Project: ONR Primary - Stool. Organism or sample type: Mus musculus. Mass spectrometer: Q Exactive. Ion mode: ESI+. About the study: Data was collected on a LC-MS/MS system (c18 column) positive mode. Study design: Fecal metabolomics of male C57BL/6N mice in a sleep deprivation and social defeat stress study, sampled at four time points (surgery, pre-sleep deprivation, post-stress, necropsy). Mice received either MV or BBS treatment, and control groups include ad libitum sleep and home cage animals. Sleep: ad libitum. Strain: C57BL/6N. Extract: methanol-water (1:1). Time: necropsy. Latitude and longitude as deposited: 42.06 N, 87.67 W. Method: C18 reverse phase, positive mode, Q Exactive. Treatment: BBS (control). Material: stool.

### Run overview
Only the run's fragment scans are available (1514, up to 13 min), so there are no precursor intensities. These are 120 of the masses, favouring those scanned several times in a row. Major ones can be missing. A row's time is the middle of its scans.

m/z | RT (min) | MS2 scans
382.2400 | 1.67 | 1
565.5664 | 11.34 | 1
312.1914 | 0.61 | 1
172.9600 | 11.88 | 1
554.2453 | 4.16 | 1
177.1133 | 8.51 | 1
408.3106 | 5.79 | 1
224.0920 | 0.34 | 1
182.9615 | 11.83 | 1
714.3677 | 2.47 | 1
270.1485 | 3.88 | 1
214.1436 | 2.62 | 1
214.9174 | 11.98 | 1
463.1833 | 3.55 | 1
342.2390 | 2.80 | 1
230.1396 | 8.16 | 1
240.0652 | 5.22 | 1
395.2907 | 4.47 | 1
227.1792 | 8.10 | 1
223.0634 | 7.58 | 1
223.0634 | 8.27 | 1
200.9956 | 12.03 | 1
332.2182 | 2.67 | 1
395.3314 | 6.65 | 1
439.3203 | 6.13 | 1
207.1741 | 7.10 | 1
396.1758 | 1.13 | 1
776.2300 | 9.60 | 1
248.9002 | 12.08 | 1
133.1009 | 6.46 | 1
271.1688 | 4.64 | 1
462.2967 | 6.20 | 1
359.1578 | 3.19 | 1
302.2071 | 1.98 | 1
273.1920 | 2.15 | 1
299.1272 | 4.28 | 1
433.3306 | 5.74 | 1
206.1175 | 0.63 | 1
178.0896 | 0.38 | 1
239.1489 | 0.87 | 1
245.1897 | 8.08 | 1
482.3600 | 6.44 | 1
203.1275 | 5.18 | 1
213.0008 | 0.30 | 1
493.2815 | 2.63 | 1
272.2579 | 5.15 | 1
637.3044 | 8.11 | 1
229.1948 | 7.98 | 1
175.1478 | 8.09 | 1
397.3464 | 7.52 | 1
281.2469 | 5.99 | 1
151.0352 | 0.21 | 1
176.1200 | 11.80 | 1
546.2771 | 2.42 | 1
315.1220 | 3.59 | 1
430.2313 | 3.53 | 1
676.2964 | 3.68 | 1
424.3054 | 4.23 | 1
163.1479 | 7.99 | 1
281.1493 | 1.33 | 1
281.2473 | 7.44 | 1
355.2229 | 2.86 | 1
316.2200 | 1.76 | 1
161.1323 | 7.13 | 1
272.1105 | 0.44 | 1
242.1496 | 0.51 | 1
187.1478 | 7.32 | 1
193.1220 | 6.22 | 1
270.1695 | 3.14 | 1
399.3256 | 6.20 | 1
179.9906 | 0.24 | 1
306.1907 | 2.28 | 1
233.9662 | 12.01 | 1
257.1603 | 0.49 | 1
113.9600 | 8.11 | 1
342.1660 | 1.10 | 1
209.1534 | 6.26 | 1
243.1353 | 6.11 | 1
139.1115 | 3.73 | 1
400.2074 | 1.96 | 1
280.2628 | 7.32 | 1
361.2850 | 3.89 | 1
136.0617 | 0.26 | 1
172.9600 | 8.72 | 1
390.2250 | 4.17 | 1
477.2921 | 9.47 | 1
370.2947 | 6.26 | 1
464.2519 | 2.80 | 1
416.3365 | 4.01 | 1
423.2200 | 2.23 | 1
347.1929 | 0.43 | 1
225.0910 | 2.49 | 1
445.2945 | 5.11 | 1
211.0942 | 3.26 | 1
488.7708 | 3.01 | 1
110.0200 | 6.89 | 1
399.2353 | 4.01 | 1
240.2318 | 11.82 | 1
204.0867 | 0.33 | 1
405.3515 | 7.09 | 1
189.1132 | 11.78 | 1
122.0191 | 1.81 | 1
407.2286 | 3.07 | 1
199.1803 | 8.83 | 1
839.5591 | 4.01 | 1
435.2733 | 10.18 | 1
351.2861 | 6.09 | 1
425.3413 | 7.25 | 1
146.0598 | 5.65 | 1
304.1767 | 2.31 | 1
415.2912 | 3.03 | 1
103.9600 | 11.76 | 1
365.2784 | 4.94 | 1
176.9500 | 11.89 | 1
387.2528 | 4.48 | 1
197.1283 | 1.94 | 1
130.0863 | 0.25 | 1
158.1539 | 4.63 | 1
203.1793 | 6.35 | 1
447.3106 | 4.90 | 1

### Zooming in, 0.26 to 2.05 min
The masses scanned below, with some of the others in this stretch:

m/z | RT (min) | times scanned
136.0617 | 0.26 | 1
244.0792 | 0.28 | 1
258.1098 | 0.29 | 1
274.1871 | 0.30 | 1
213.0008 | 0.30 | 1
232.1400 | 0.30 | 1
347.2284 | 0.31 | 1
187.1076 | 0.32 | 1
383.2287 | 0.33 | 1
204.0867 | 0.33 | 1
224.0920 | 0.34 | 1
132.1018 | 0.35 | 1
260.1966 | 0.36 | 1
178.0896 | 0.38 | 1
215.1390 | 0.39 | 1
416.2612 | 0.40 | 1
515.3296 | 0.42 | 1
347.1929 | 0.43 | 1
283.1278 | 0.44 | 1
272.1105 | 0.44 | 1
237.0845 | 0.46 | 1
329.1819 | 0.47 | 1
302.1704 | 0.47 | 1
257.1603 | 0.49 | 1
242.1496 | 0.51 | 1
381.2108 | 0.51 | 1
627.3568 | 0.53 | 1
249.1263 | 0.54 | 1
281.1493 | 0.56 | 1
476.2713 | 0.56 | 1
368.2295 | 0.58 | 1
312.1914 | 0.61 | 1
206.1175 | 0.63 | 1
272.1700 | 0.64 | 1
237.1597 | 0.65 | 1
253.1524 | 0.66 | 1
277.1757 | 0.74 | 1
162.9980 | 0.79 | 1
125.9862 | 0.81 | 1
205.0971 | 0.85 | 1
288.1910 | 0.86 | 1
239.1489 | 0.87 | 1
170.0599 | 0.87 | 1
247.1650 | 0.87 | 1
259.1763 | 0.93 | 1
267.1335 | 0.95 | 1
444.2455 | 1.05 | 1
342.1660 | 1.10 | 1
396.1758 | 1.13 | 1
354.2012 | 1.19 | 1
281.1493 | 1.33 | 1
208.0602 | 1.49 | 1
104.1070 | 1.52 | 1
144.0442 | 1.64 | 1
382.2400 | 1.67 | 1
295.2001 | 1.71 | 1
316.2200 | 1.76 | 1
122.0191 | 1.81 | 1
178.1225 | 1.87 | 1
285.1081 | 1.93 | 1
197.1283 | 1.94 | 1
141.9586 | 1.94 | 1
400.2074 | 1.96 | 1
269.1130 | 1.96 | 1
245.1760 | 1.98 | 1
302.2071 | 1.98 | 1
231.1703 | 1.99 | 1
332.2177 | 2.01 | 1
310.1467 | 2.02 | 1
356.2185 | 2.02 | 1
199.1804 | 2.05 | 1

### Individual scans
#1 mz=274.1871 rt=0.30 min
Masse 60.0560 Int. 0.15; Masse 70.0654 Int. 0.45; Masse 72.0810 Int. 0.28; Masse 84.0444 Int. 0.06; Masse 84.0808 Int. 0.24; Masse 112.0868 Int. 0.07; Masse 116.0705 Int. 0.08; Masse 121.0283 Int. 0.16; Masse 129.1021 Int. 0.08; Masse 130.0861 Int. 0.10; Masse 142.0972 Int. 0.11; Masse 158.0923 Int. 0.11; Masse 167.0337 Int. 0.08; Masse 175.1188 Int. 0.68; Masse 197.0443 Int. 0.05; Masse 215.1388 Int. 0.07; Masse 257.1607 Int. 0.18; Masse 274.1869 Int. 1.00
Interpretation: Likely formula C11H23N5O3 ([M+H]+, ion C11H24N5O3+). Estimated probability 0.95. Class: Carboxylic acids and derivatives.
Chance of each structure for C11H23N5O3 [M+H]+: Arg-Val, CC(C)C(NC(=O)C(N)CCCNC(=N)N)C(=O)O (0.06); Valylarginine, CC(C)C(N)C(=O)NC(CCCNC(=N)N)C(=O)O (0.04); none of these (0.90)
Fragment ions: m/z 274.1869 C11H24N5O3+ precursor; m/z 257.1607 C11H21N4O3+; m/z 215.1388 C10H19N2O3+; m/z 175.1188 C6H15N4O2+; m/z 158.0923 C6H12N3O2+; m/z 142.0972 C6H12N3O+; m/z 130.0861 C6H12NO2+; m/z 129.1021 C6H13N2O+; m/z 121.0283 C7H5O2+; m/z 116.0705 C5H10NO2+; m/z 112.0868 C5H10N3+; m/z 84.0808 C5H10N+; m/z 84.0444 C4H6NO+; m/z 72.0810 C4H10N+; m/z 70.0654 C4H8N+

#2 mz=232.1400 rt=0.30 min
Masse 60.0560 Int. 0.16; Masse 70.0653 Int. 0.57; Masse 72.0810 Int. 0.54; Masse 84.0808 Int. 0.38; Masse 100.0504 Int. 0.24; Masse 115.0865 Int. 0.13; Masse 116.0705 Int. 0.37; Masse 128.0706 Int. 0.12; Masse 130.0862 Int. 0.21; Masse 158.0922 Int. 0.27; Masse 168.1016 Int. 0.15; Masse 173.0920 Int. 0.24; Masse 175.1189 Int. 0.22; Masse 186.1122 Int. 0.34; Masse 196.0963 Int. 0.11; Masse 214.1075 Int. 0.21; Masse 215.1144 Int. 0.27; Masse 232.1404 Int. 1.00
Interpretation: Likely formula C8H17N5O3 ([M+H]+, ion C8H18N5O3+). Estimated probability 0.91. Class: Carboxylic acids and derivatives.
Chance of each structure for C8H17N5O3 [M+H]+: Gly-Arg, N=C(N)NCCCC(NC(=O)CN)C(=O)O (0.47); Arginylglycine, N=C(N)NCCCC(N)C(=O)NCC(=O)O (0.04); none of these (0.49)
Fragment ions: m/z 232.1404 C8H18N5O3+ precursor; m/z 215.1144 C8H15N4O3+; m/z 196.0963 C8H12N4O2+•; m/z 175.1189 C6H15N4O2+; m/z 173.0920 C7H13N2O3+; m/z 158.0922 C6H12N3O2+; m/z 130.0862 C6H12NO2+; m/z 128.0706 C6H10NO2+; m/z 116.0705 C5H10NO2+; m/z 115.0865 C5H11N2O+; m/z 100.0504 C3H6N3O+; m/z 84.0808 C5H10N+; m/z 72.0810 C4H10N+; m/z 70.0653 C4H8N+

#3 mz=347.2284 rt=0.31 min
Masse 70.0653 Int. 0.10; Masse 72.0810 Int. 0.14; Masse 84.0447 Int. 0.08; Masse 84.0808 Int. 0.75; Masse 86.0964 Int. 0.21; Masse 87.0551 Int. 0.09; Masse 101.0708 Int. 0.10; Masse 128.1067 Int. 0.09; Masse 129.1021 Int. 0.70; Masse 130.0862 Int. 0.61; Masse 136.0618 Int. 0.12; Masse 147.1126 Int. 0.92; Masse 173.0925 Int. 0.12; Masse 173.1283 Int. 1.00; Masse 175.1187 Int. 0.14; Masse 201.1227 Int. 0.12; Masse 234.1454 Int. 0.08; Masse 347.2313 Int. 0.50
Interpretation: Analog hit: isoleucyl-lysine | CCC(C)C(N)C(=O)NC(CCCCN)C(=O)O | [M+H]+ | delta +87.0320 | +C3H5NO2. (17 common, 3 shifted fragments) So [M+H]+ of C15H30N4O5. The scaffold is a hypothesis.
Fragment ions: m/z 347.2313 C15H31N4O5+ precursor; m/z 234.1454 C9H20N3O4+; m/z 175.1187 C6H15N4O2+; m/z 173.1283 C8H17N2O2+; m/z 173.0925 C7H13N2O3+; m/z 147.1126 C6H15N2O2+; m/z 130.0862 C6H12NO2+; m/z 129.1021 C6H13N2O+; m/z 101.0708 C4H9N2O+; m/z 86.0964 C5H12N+; m/z 84.0808 C5H10N+; m/z 84.0447 C4H6NO+; m/z 72.0810 C4H10N+; m/z 70.0653 C4H8N+

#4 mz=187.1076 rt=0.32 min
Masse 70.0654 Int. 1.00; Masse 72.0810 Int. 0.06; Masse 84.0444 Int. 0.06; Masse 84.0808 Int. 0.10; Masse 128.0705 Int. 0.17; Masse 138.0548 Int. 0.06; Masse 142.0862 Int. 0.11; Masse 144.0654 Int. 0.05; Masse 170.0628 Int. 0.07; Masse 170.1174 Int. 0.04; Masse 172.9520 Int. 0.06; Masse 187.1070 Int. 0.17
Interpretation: Likely formula C8H14N2O3 ([M+H]+, ion C8H15N2O3+). Estimated probability 0.94.
Chance of each structure for C8H14N2O3 [M+H]+: Alanyl-proline, CC(N)C(=O)N1CCCC1C(=O)O (0.18); H-pro-ala-oh, CC(NC(=O)C1CCCN1)C(=O)O (0.10); none of these (0.72)
Fragment ions: m/z 187.1070 C8H15N2O3+ precursor; m/z 144.0654 C6H10NO3+; m/z 142.0862 C7H12NO2+; m/z 138.0548 C7H8NO2+; m/z 128.0705 C6H10NO2+; m/z 84.0808 C5H10N+; m/z 84.0444 C4H6NO+; m/z 72.0810 C4H10N+; m/z 70.0654 C4H8N+

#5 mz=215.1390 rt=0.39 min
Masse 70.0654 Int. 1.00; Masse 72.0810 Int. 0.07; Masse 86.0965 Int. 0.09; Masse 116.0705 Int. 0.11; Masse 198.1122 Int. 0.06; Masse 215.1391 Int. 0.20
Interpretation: Level 2: H-Pro-Val-OH | C10H18N2O3 | [M+H]+ | CC(C)C(NC(=O)C1CCCN1)C(=O)O.
Fragment ions: m/z 215.1391 C10H19N2O3+ precursor; m/z 116.0705 C5H10NO2+ (piece *NC(C(=O)O)C(C)C); m/z 86.0965 C5H12N+; m/z 72.0810 C4H10N+ valine immonium; m/z 70.0654 C4H8N+ pyrrolinium (proline/pyrrolidine immonium)

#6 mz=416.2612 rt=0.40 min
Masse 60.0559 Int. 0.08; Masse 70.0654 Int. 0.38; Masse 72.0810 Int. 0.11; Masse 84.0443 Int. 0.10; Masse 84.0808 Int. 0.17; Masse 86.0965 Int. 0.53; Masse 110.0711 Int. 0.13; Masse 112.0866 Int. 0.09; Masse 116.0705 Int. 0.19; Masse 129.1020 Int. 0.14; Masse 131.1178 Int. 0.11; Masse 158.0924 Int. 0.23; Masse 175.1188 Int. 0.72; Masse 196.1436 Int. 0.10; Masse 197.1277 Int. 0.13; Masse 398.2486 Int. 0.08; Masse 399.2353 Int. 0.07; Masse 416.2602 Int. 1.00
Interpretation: Tentative composition C17H34N7O5+. Estimated probability 0.66.
Fragment ions: m/z 416.2602 C17H34N7O5+ precursor; m/z 399.2353 C17H31N6O5+; m/z 197.1277 C10H17N2O2+; m/z 196.1436 C10H18N3O+; m/z 175.1188 C6H15N4O2+; m/z 158.0924 C6H12N3O2+; m/z 131.1178 C6H15N2O+; m/z 129.1020 C6H13N2O+; m/z 116.0705 C5H10NO2+; m/z 112.0866 C5H10N3+; m/z 110.0711 C5H8N3+; m/z 86.0965 C5H12N+; m/z 84.0808 C5H10N+; m/z 84.0443 C4H6NO+; m/z 72.0810 C4H10N+; m/z 70.0654 C4H8N+

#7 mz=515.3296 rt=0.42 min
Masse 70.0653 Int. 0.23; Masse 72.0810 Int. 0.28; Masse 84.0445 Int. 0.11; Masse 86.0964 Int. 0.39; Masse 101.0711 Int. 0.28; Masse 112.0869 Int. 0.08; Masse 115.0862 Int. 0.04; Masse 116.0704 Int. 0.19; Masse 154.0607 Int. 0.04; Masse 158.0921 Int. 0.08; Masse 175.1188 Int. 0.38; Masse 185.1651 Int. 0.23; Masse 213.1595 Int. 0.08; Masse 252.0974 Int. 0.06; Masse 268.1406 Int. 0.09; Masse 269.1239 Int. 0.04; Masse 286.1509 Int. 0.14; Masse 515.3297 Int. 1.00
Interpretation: Likely formula C22H42N8O6 ([M+H]+, ion C22H43N8O6+). Estimated probability 0.98.
Fragment ions: m/z 515.3297 C22H43N8O6+ precursor; m/z 286.1509 C11H20N5O4+; m/z 269.1239 C11H17N4O4+; m/z 268.1406 C11H18N5O3+; m/z 252.0974 C11H14N3O4+; m/z 213.1595 C11H21N2O2+; m/z 185.1651 C10H21N2O+; m/z 175.1188 C6H15N4O2+; m/z 158.0921 C6H12N3O2+; m/z 154.0607 C6H8N3O2+; m/z 116.0704 C5H10NO2+; m/z 115.0862 C5H11N2O+; m/z 112.0869 C5H10N3+; m/z 101.0711 C4H9N2O+; m/z 86.0964 C5H12N+; m/z 84.0445 C4H6NO+; m/z 72.0810 C4H10N+; m/z 70.0653 C4H8N+

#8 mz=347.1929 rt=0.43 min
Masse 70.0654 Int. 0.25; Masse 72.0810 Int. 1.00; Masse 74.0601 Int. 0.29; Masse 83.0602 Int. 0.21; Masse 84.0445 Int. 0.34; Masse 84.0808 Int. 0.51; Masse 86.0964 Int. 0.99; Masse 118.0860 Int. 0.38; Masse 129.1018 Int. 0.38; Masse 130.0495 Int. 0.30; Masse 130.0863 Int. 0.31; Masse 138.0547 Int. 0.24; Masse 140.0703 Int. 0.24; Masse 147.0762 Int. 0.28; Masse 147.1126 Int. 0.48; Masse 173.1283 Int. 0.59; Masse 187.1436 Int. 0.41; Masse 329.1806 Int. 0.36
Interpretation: Likely formula C14H26N4O6 ([M+H]+, ion C14H27N4O6+). Estimated probability 0.96. Class: Polypeptides.
Fragment ions: m/z 329.1806 C14H25N4O5+; m/z 187.1436 C9H19N2O2+; m/z 173.1283 C8H17N2O2+; m/z 147.1126 C6H15N2O2+; m/z 147.0762 C5H11N2O3+; m/z 140.0703 C7H10NO2+; m/z 138.0547 C7H8NO2+; m/z 130.0863 C6H12NO2+; m/z 130.0495 C5H8NO3+; m/z 129.1018 C6H13N2O+; m/z 118.0860 C5H12NO2+; m/z 86.0964 C5H12N+; m/z 84.0808 C5H10N+; m/z 84.0445 C4H6NO+; m/z 83.0602 C4H7N2+; m/z 74.0601 C3H8NO+; m/z 72.0810 C4H10N+; m/z 70.0654 C4H8N+

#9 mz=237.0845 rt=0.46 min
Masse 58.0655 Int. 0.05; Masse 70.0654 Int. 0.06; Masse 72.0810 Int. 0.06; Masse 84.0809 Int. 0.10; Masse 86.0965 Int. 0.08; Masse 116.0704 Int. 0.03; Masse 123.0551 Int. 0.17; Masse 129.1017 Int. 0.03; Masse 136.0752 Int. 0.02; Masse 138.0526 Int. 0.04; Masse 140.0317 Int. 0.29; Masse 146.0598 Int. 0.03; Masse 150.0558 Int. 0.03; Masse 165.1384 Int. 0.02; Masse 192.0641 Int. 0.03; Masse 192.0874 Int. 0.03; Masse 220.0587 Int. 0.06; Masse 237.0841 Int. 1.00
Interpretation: Likely formula C9H14N2O4 ([M+Na]+, ion C9H14N2NaO4+). Estimated probability 0.97. Class: Carboxylic acids and derivatives.
Chance of each structure for C9H14N2O4 [M+Na]+: NC(=O)CCC(=O)N1CCCC1C(=O)O (in silico) (0.10); CC(NC=O)C(=O)N1CCCC1C(=O)O (in silico) (0.04); 1-(2-acetamidoacetyl)pyrrolidine-2-carboxylic acid, CC(=O)NCC(=O)N1CCCC1C(=O)O (0.04); none of these (0.82)
Fragment ions: m/z 237.0841 C9H14N2NaO4+ precursor; m/z 220.0587 C9H11NNaO4+; m/z 150.0558 C8H8NO2+; m/z 146.0598 C9H8NO+; m/z 140.0317 C4H7NNaO3+; m/z 138.0526 C5H9NNaO2+; m/z 136.0752 C8H10NO+; m/z 129.1017 C6H13N2O+; m/z 123.0551 C6H7N2O+; m/z 116.0704 C5H10NO2+; m/z 86.0965 C5H12N+; m/z 84.0809 C5H10N+; m/z 72.0810 C4H10N+; m/z 70.0654 C4H8N+; m/z 58.0655 C3H8N+

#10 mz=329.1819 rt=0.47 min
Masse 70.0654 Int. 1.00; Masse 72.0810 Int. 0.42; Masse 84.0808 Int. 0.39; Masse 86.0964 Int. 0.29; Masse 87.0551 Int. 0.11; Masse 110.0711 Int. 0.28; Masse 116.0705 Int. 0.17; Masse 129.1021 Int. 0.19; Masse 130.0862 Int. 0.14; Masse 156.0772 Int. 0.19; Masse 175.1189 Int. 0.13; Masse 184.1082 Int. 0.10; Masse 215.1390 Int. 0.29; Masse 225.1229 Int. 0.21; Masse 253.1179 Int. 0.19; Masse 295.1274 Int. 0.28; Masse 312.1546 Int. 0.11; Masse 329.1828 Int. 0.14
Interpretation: Elutes with scan 8, and together they fit one molecule, C14H26N4O6, as [M+H]+ there and [M+H-H2O]+ here. So this ion is probably C14H25N4O5+.
Fragment ions: m/z 329.1828 C14H25N4O5+ precursor; m/z 312.1546 C14H22N3O5+; m/z 253.1179 C12H17N2O4+; m/z 225.1229 C11H17N2O3+; m/z 215.1390 C10H19N2O3+; m/z 184.1082 C8H14N3O2+; m/z 175.1189 C6H15N4O2+; m/z 156.0772 C6H10N3O2+; m/z 130.0862 C6H12NO2+; m/z 129.1021 C6H13N2O+; m/z 116.0705 C5H10NO2+; m/z 110.0711 C5H8N3+; m/z 87.0551 C3H7N2O+; m/z 86.0964 C5H12N+; m/z 84.0808 C5H10N+; m/z 72.0810 C4H10N+; m/z 70.0654 C4H8N+

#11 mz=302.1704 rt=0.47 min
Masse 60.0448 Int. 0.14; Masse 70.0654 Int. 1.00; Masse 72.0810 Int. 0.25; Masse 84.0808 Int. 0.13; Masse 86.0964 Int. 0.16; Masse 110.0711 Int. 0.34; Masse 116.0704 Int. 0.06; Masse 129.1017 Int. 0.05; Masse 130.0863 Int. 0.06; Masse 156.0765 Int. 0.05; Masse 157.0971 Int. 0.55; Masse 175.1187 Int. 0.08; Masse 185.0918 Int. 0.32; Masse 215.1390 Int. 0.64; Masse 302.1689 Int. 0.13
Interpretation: Likely formula C13H23N3O5 ([M+H]+, ion C13H24N3O5+). Estimated probability 0.99. Class: Carboxylic acids and derivatives.
Fragment ions: m/z 302.1689 C13H24N3O5+ precursor; m/z 215.1390 C10H19N2O3+; m/z 185.0918 C8H13N2O3+; m/z 157.0971 C7H13N2O2+; m/z 156.0765 C6H10N3O2+; m/z 130.0863 C6H12NO2+; m/z 129.1017 C6H13N2O+; m/z 116.0704 C5H10NO2+; m/z 110.0711 C5H8N3+; m/z 86.0964 C5H12N+; m/z 84.0808 C5H10N+; m/z 72.0810 C4H10N+; m/z 70.0654 C4H8N+; m/z 60.0448 C2H6NO+

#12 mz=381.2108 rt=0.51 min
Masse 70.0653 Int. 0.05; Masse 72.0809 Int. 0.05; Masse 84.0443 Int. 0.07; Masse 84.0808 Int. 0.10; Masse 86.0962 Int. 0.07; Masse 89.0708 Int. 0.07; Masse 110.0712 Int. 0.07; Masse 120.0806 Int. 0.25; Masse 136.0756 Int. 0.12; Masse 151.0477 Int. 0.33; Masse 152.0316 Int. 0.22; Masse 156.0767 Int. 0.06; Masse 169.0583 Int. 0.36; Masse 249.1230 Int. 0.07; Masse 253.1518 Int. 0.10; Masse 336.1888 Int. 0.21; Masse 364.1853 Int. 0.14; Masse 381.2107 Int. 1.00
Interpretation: Likely formula C16H30N4O5 ([M+Na]+, ion C16H30N4NaO5+). Estimated probability 0.91.
Fragment ions: m/z 381.2107 C16H30N4NaO5+ precursor; m/z 364.1853 C16H27N3NaO5+; m/z 336.1888 C15H27N3NaO4+; m/z 253.1518 C11H22N2NaO3+; m/z 249.1230 C13H17N2O3+; m/z 169.0583 C5H10N2NaO3+; m/z 156.0767 C6H10N3O2+; m/z 152.0316 C5H7NNaO3+; m/z 151.0477 C5H8N2NaO2+; m/z 136.0756 C8H10NO+; m/z 120.0806 C8H10N+; m/z 110.0712 C5H8N3+; m/z 89.0708 C3H9N2O+; m/z 86.0962 C5H12N+; m/z 84.0808 C5H10N+; m/z 84.0443 C4H6NO+; m/z 72.0809 C4H10N+; m/z 70.0653 C4H8N+

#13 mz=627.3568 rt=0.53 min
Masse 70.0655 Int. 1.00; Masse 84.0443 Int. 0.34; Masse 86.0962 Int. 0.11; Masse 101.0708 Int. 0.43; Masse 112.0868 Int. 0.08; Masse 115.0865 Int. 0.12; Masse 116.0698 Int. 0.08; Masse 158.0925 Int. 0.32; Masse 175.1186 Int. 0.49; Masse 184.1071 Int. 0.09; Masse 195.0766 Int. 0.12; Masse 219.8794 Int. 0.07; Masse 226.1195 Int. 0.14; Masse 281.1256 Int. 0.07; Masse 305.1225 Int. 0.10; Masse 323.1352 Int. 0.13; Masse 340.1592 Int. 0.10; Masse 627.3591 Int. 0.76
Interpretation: Likely formula C26H46N10O8 ([M+H]+, ion C26H47N10O8+). Estimated probability 0.97. Class: Polypeptides.
Fragment ions: m/z 627.3591 C26H47N10O8+ precursor; m/z 281.1256 C13H13N8+; m/z 226.1195 C12H18O4+•; m/z 195.0766 C9H11N2O3+; m/z 184.1071 C8H14N3O2+; m/z 175.1186 C6H15N4O2+; m/z 158.0925 C6H12N3O2+; m/z 116.0698 C5H10NO2+; m/z 115.0865 C5H11N2O+; m/z 112.0868 C5H10N3+; m/z 101.0708 C4H9N2O+; m/z 86.0962 C5H12N+; m/z 84.0443 C4H6NO+; m/z 70.0655 C4H8N+

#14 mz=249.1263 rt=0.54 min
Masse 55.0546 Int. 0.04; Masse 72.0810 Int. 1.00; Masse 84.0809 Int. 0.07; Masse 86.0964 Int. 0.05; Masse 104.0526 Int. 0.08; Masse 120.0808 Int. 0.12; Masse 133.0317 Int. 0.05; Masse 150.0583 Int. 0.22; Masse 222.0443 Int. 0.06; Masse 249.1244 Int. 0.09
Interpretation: C10H20N2O3S, [M+H]+, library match (level 2). SMILES O=C(O)C(CCSC)NC(=O)C(N)C(C)C No standard was run, so an isomer is possible.
Fragment ions: m/z 249.1244 C10H21N2O3S+ precursor; m/z 150.0583 C5H12NO2S+ (piece *NC(CCSC)C(=O)O); m/z 133.0317 C5H9O2S+ (piece *C(CCSC)C(=O)O); m/z 104.0526 C4H10NS+; m/z 86.0964 C5H12N+; m/z 84.0809 C5H10N+; m/z 72.0810 C4H10N+ valine immonium; m/z 55.0546 C4H7+

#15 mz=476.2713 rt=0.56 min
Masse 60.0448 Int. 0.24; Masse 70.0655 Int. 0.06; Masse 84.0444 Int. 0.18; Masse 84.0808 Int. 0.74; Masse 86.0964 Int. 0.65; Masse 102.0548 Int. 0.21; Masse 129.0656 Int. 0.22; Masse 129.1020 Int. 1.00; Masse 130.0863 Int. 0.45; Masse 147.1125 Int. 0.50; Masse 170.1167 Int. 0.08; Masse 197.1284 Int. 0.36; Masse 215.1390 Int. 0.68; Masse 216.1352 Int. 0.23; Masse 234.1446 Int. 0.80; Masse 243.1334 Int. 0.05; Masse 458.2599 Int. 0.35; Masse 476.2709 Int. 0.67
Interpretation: Likely formula C20H37N5O8 ([M+H]+, ion C20H38N5O8+). Estimated probability 1.00.
Chance of each structure for C20H37N5O8 [M+H]+: CCC(C)C(NC(=O)C(N)CCC(=O)O)C(=O)NC(CO)C(=O)NC(CCCCN)C(=O)O (in silico) (0.08); CC(C)CC(NC(=O)C(N)CCC(=O)O)C(=O)NC(CO)C(=O)NC(CCCCN)C(=O)O (in silico) (0.04); none of these (0.88)
Fragment ions: m/z 476.2709 C20H38N5O8+ precursor; m/z 458.2599 C20H36N5O7+; m/z 243.1334 C11H19N2O4+; m/z 234.1446 C9H20N3O4+; m/z 215.1390 C10H19N2O3+; m/z 197.1284 C10H17N2O2+; m/z 170.1167 C9H16NO2+; m/z 147.1125 C6H15N2O2+; m/z 130.0863 C6H12NO2+; m/z 129.1020 C6H13N2O+; m/z 129.0656 C5H9N2O2+; m/z 102.0548 C4H8NO2+; m/z 86.0964 C5H12N+; m/z 84.0808 C5H10N+; m/z 84.0444 C4H6NO+; m/z 70.0655 C4H8N+; m/z 60.0448 C2H6NO+

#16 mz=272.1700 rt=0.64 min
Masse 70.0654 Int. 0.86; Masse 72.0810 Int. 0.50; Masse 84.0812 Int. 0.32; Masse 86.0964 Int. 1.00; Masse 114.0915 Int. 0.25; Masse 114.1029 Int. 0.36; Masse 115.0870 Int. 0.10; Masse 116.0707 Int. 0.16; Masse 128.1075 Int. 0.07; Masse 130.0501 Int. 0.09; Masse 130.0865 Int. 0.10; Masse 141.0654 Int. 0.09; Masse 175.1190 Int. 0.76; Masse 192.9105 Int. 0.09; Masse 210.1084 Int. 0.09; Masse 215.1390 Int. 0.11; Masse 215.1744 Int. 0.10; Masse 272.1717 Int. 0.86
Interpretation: Likely formula C11H21N5O3 ([M+H]+, ion C11H22N5O3+). Estimated probability 0.91. Class: Carboxylic acids and derivatives.
Fragment ions: m/z 272.1717 C11H22N5O3+ precursor; m/z 215.1390 C10H19N2O3+; m/z 175.1190 C6H15N4O2+; m/z 141.0654 C6H9N2O2+; m/z 130.0865 C6H12NO2+; m/z 130.0501 C5H8NO3+; m/z 128.1075 C7H14NO+; m/z 116.0707 C5H10NO2+; m/z 115.0870 C5H11N2O+; m/z 114.1029 C5H12N3+; m/z 114.0915 C6H12NO+; m/z 86.0964 C5H12N+; m/z 84.0812 C5H10N+; m/z 72.0810 C4H10N+; m/z 70.0654 C4H8N+

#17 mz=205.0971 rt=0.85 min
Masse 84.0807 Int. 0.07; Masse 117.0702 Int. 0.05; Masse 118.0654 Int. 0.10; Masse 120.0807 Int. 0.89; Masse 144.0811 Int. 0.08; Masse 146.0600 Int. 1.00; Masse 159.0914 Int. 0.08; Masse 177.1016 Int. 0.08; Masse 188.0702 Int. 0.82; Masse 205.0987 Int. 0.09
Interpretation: Composition C11H13N2O2+; not identified further. Estimated probability 1.00.
Chance of each structure for C11H12N2O2 [M+H]+: O=C1CNC(=O)C(Cc2ccccc2)N1 (0.25); none of these (0.75)
Fragment ions: m/z 205.0987 C11H13N2O2+ precursor; m/z 188.0702 C11H10NO2+; m/z 177.1016 C10H13N2O+; m/z 159.0914 C10H11N2+; m/z 146.0600 C9H8NO+; m/z 144.0811 C10H10N+; m/z 120.0807 C8H10N+; m/z 118.0654 C8H8N+; m/z 117.0702 C9H9+; m/z 84.0807 C5H10N+

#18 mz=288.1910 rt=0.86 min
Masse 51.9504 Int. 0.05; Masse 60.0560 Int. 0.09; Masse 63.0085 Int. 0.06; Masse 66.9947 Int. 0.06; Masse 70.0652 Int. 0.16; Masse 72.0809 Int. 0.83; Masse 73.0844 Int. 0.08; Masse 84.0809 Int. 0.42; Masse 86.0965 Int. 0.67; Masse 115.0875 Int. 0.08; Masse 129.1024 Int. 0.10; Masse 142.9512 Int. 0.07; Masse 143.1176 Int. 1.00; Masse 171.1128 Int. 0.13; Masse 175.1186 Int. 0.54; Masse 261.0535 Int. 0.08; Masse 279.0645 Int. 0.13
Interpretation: Composition C13H26N3O4+; not identified further. This ion alone may not settle the call. Estimated probability 0.96.
Fragment ions: m/z 171.1128 C8H15N2O2+; m/z 143.1176 C7H15N2O+; m/z 129.1024 C6H13N2O+; m/z 86.0965 C5H12N+; m/z 84.0809 C5H10N+; m/z 72.0809 C4H10N+; m/z 70.0652 C4H8N+; m/z 63.0085 CH3O3+

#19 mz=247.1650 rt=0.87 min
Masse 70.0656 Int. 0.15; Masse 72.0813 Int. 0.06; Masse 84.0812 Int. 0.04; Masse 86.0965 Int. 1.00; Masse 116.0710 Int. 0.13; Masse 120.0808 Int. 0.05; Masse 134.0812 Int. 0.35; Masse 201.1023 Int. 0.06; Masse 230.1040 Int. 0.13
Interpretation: Likely formula C11H22N2O4 ([M+H]+, ion C11H23N2O4+). Estimated probability 0.97. Class: Carboxylic acids and derivatives.
Fragment ions: m/z 134.0812 C5H12NO3+; m/z 120.0808 C8H10N+; m/z 116.0710 C5H10NO2+; m/z 86.0965 C5H12N+; m/z 84.0812 C5H10N+; m/z 72.0813 C4H10N+; m/z 70.0656 C4H8N+

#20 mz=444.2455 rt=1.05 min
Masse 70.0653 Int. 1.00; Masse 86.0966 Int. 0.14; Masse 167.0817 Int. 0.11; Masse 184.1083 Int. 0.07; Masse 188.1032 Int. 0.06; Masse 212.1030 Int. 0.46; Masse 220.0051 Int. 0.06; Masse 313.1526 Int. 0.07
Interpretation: Likely formula C19H33N5O7 ([M+H]+, ion C19H34N5O7+). Estimated probability 0.99.
Fragment ions: m/z 212.1030 C9H14N3O3+; m/z 188.1032 C7H14N3O3+; m/z 184.1083 C8H14N3O2+; m/z 167.0817 C8H11N2O2+; m/z 86.0966 C5H12N+; m/z 70.0653 C4H8N+

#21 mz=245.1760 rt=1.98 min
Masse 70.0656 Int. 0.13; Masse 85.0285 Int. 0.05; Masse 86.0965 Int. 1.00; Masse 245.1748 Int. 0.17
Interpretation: Tentative composition C14H21N4+. A better scan would help confirm this. Estimated probability 0.72.
Fragment ions: m/z 245.1748 C14H21N4+ precursor; m/z 86.0965 C5H12N+; m/z 70.0656 C4H8N+

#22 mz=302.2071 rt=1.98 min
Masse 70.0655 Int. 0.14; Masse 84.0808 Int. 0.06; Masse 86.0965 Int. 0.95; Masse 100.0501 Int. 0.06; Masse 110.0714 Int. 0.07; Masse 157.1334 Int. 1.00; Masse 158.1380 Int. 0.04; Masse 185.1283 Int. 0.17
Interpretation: [M+H]+ of C14H27N3O4; a weak lead is Ala-Ile-Val, CCC(C)C(NC(=O)C(C)N)C(=O)NC(C(=O)O)C(C)C or something close to it. Estimated probability 0.57.
Fragment ions: m/z 185.1283 C9H17N2O2+; m/z 157.1334 C8H17N2O+; m/z 110.0714 C5H8N3+; m/z 100.0501 C3H6N3O+; m/z 86.0965 C5H12N+; m/z 84.0808 C5H10N+; m/z 70.0655 C4H8N+

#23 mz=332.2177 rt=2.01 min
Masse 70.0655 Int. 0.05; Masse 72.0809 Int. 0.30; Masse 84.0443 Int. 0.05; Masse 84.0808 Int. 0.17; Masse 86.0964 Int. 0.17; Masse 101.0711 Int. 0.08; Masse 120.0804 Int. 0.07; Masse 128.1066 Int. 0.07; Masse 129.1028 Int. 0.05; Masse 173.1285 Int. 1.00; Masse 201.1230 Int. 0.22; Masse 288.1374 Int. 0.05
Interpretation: Likely formula C15H29N3O5 ([M+H]+, ion C15H30N3O5+). Estimated probability 0.95.
Chance of each structure for C15H29N3O5 [M+H]+: Thr-Val-Leu, CC(C)CC(NC(=O)C(NC(=O)C(N)C(C)O)C(C)C)C(=O)O (0.20); Thr-Val-Ile, CCC(C)C(NC(=O)C(NC(=O)C(N)C(C)O)C(C)C)C(=O)O (0.14); none of these (0.66)
Fragment ions: m/z 201.1230 C9H17N2O3+; m/z 173.1285 C8H17N2O2+; m/z 129.1028 C6H13N2O+; m/z 128.1066 C7H14NO+; m/z 120.0804 C8H10N+; m/z 101.0711 C4H9N2O+; m/z 86.0964 C5H12N+; m/z 84.0808 C5H10N+; m/z 84.0443 C4H6NO+; m/z 72.0809 C4H10N+; m/z 70.0655 C4H8N+

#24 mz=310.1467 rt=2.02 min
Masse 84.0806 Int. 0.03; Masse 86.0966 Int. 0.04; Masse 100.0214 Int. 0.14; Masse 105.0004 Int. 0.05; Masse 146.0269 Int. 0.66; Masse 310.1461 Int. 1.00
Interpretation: Tentative composition C16H24NO3S+. A better scan would help confirm this. Estimated probability 0.76.
Fragment ions: m/z 310.1461 C16H24NO3S+ precursor; m/z 146.0269 C5H8NO2S+; m/z 105.0004 C3H5O2S+; m/z 100.0214 C4H6NS+; m/z 86.0966 C5H12N+; m/z 84.0806 C5H10N+

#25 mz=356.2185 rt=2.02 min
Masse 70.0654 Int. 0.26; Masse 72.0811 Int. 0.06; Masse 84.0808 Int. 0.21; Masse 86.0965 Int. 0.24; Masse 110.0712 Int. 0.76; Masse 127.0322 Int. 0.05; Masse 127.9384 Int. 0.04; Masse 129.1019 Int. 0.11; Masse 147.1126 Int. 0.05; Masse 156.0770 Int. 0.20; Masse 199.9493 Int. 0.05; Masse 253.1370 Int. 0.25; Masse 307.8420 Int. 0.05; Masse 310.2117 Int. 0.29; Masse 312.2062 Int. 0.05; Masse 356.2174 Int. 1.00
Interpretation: Likely formula C17H29N3O5 ([M+H]+, ion C17H30N3O5+). Estimated probability 0.75. Class: Carboxylic acids and derivatives. A better scan would help confirm this.
Fragment ions: m/z 356.2174 C17H30N3O5+ precursor; m/z 310.2117 C16H28N3O3+; m/z 156.0770 C6H10N3O2+; m/z 147.1126 C6H15N2O2+; m/z 129.1019 C6H13N2O+; m/z 110.0712 C5H8N3+; m/z 86.0965 C5H12N+; m/z 84.0808 C5H10N+; m/z 72.0811 C4H10N+; m/z 70.0654 C4H8N+

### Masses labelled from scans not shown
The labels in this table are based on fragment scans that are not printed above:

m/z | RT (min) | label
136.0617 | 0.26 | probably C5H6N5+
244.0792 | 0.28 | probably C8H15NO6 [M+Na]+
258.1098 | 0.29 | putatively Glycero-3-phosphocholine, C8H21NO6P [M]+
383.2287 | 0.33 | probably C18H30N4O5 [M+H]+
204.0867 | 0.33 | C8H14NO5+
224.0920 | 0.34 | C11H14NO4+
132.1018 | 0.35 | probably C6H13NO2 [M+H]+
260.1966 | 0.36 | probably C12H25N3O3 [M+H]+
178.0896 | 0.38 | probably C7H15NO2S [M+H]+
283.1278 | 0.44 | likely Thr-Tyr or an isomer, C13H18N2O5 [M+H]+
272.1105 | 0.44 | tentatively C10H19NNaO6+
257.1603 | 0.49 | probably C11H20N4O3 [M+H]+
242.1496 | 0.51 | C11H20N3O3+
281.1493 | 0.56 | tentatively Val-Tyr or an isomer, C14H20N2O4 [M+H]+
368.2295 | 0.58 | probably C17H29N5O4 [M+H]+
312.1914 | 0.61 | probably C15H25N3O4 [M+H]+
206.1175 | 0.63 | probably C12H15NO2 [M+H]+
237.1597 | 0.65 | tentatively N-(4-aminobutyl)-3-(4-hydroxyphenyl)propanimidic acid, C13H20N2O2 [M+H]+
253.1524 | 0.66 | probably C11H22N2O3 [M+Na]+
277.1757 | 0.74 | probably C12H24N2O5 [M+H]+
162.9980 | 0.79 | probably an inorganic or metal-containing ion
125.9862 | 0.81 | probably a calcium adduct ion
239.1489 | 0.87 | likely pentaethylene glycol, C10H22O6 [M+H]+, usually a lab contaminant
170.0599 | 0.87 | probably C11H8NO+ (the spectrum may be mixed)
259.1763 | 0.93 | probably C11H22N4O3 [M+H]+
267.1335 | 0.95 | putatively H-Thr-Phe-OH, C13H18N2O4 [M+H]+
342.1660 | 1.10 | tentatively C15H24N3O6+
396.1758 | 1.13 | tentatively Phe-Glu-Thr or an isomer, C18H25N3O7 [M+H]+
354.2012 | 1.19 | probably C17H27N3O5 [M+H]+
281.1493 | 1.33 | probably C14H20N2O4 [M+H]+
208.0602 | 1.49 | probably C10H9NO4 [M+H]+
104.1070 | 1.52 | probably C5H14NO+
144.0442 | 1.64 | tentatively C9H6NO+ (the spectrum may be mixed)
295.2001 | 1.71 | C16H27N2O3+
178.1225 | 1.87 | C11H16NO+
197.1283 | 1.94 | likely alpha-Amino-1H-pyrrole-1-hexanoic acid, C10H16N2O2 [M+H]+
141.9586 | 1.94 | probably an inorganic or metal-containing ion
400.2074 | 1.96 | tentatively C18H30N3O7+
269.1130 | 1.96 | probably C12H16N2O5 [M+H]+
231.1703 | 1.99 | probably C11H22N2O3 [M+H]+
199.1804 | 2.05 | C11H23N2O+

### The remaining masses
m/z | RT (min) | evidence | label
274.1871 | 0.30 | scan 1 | probably C11H23N5O3 [M+H]+
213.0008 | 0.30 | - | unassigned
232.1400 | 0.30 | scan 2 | probably C8H17N5O3 [M+H]+
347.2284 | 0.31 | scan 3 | probably C15H30N4O5 [M+H]+
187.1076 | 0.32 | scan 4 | probably C8H14N2O3 [M+H]+
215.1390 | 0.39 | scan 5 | putatively H-Pro-Val-OH, C10H18N2O3 [M+H]+
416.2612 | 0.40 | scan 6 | tentatively C17H34N7O5+
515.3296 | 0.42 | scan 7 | probably C22H42N8O6 [M+H]+
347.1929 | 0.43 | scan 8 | probably C14H26N4O6 [M+H]+
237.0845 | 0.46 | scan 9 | probably C9H14N2O4 [M+Na]+
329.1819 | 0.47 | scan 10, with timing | probably [M+H-H2O]+ of the molecule that gives 347.1929 (C14H26N4O6)
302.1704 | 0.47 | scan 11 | probably C13H23N3O5 [M+H]+
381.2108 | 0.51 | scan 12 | probably C16H30N4O5 [M+Na]+
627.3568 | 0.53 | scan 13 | probably C26H46N10O8 [M+H]+
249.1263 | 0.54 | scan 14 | putatively CSCCC(NC(=O)C(N)C(C)C)C(=O)O, C10H20N2O3S [M+H]+
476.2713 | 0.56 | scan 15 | probably C20H37N5O8 [M+H]+
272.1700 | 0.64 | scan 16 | probably C11H21N5O3 [M+H]+
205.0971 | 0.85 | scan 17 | C11H13N2O2+
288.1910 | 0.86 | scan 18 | probably C13H26N3O4+
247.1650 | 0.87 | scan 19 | probably C11H22N2O4 [M+H]+
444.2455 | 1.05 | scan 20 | probably C19H33N5O7 [M+H]+
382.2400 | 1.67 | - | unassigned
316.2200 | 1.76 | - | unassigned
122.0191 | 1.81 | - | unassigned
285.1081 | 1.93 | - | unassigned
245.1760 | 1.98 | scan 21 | tentatively C14H21N4+
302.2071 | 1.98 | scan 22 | tentatively Ala-Ile-Val or an isomer, C14H27N3O4 [M+H]+
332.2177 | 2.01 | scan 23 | probably C15H29N3O5 [M+H]+
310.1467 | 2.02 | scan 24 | tentatively C16H24NO3S+
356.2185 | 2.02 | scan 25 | probably C17H29N3O5 [M+H]+

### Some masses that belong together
- At 0.43 min, 2 masses probably come from one molecule, C14H26N4O6: 347.1929 [M+H]+ and 329.1819 [M+H-H2O]+.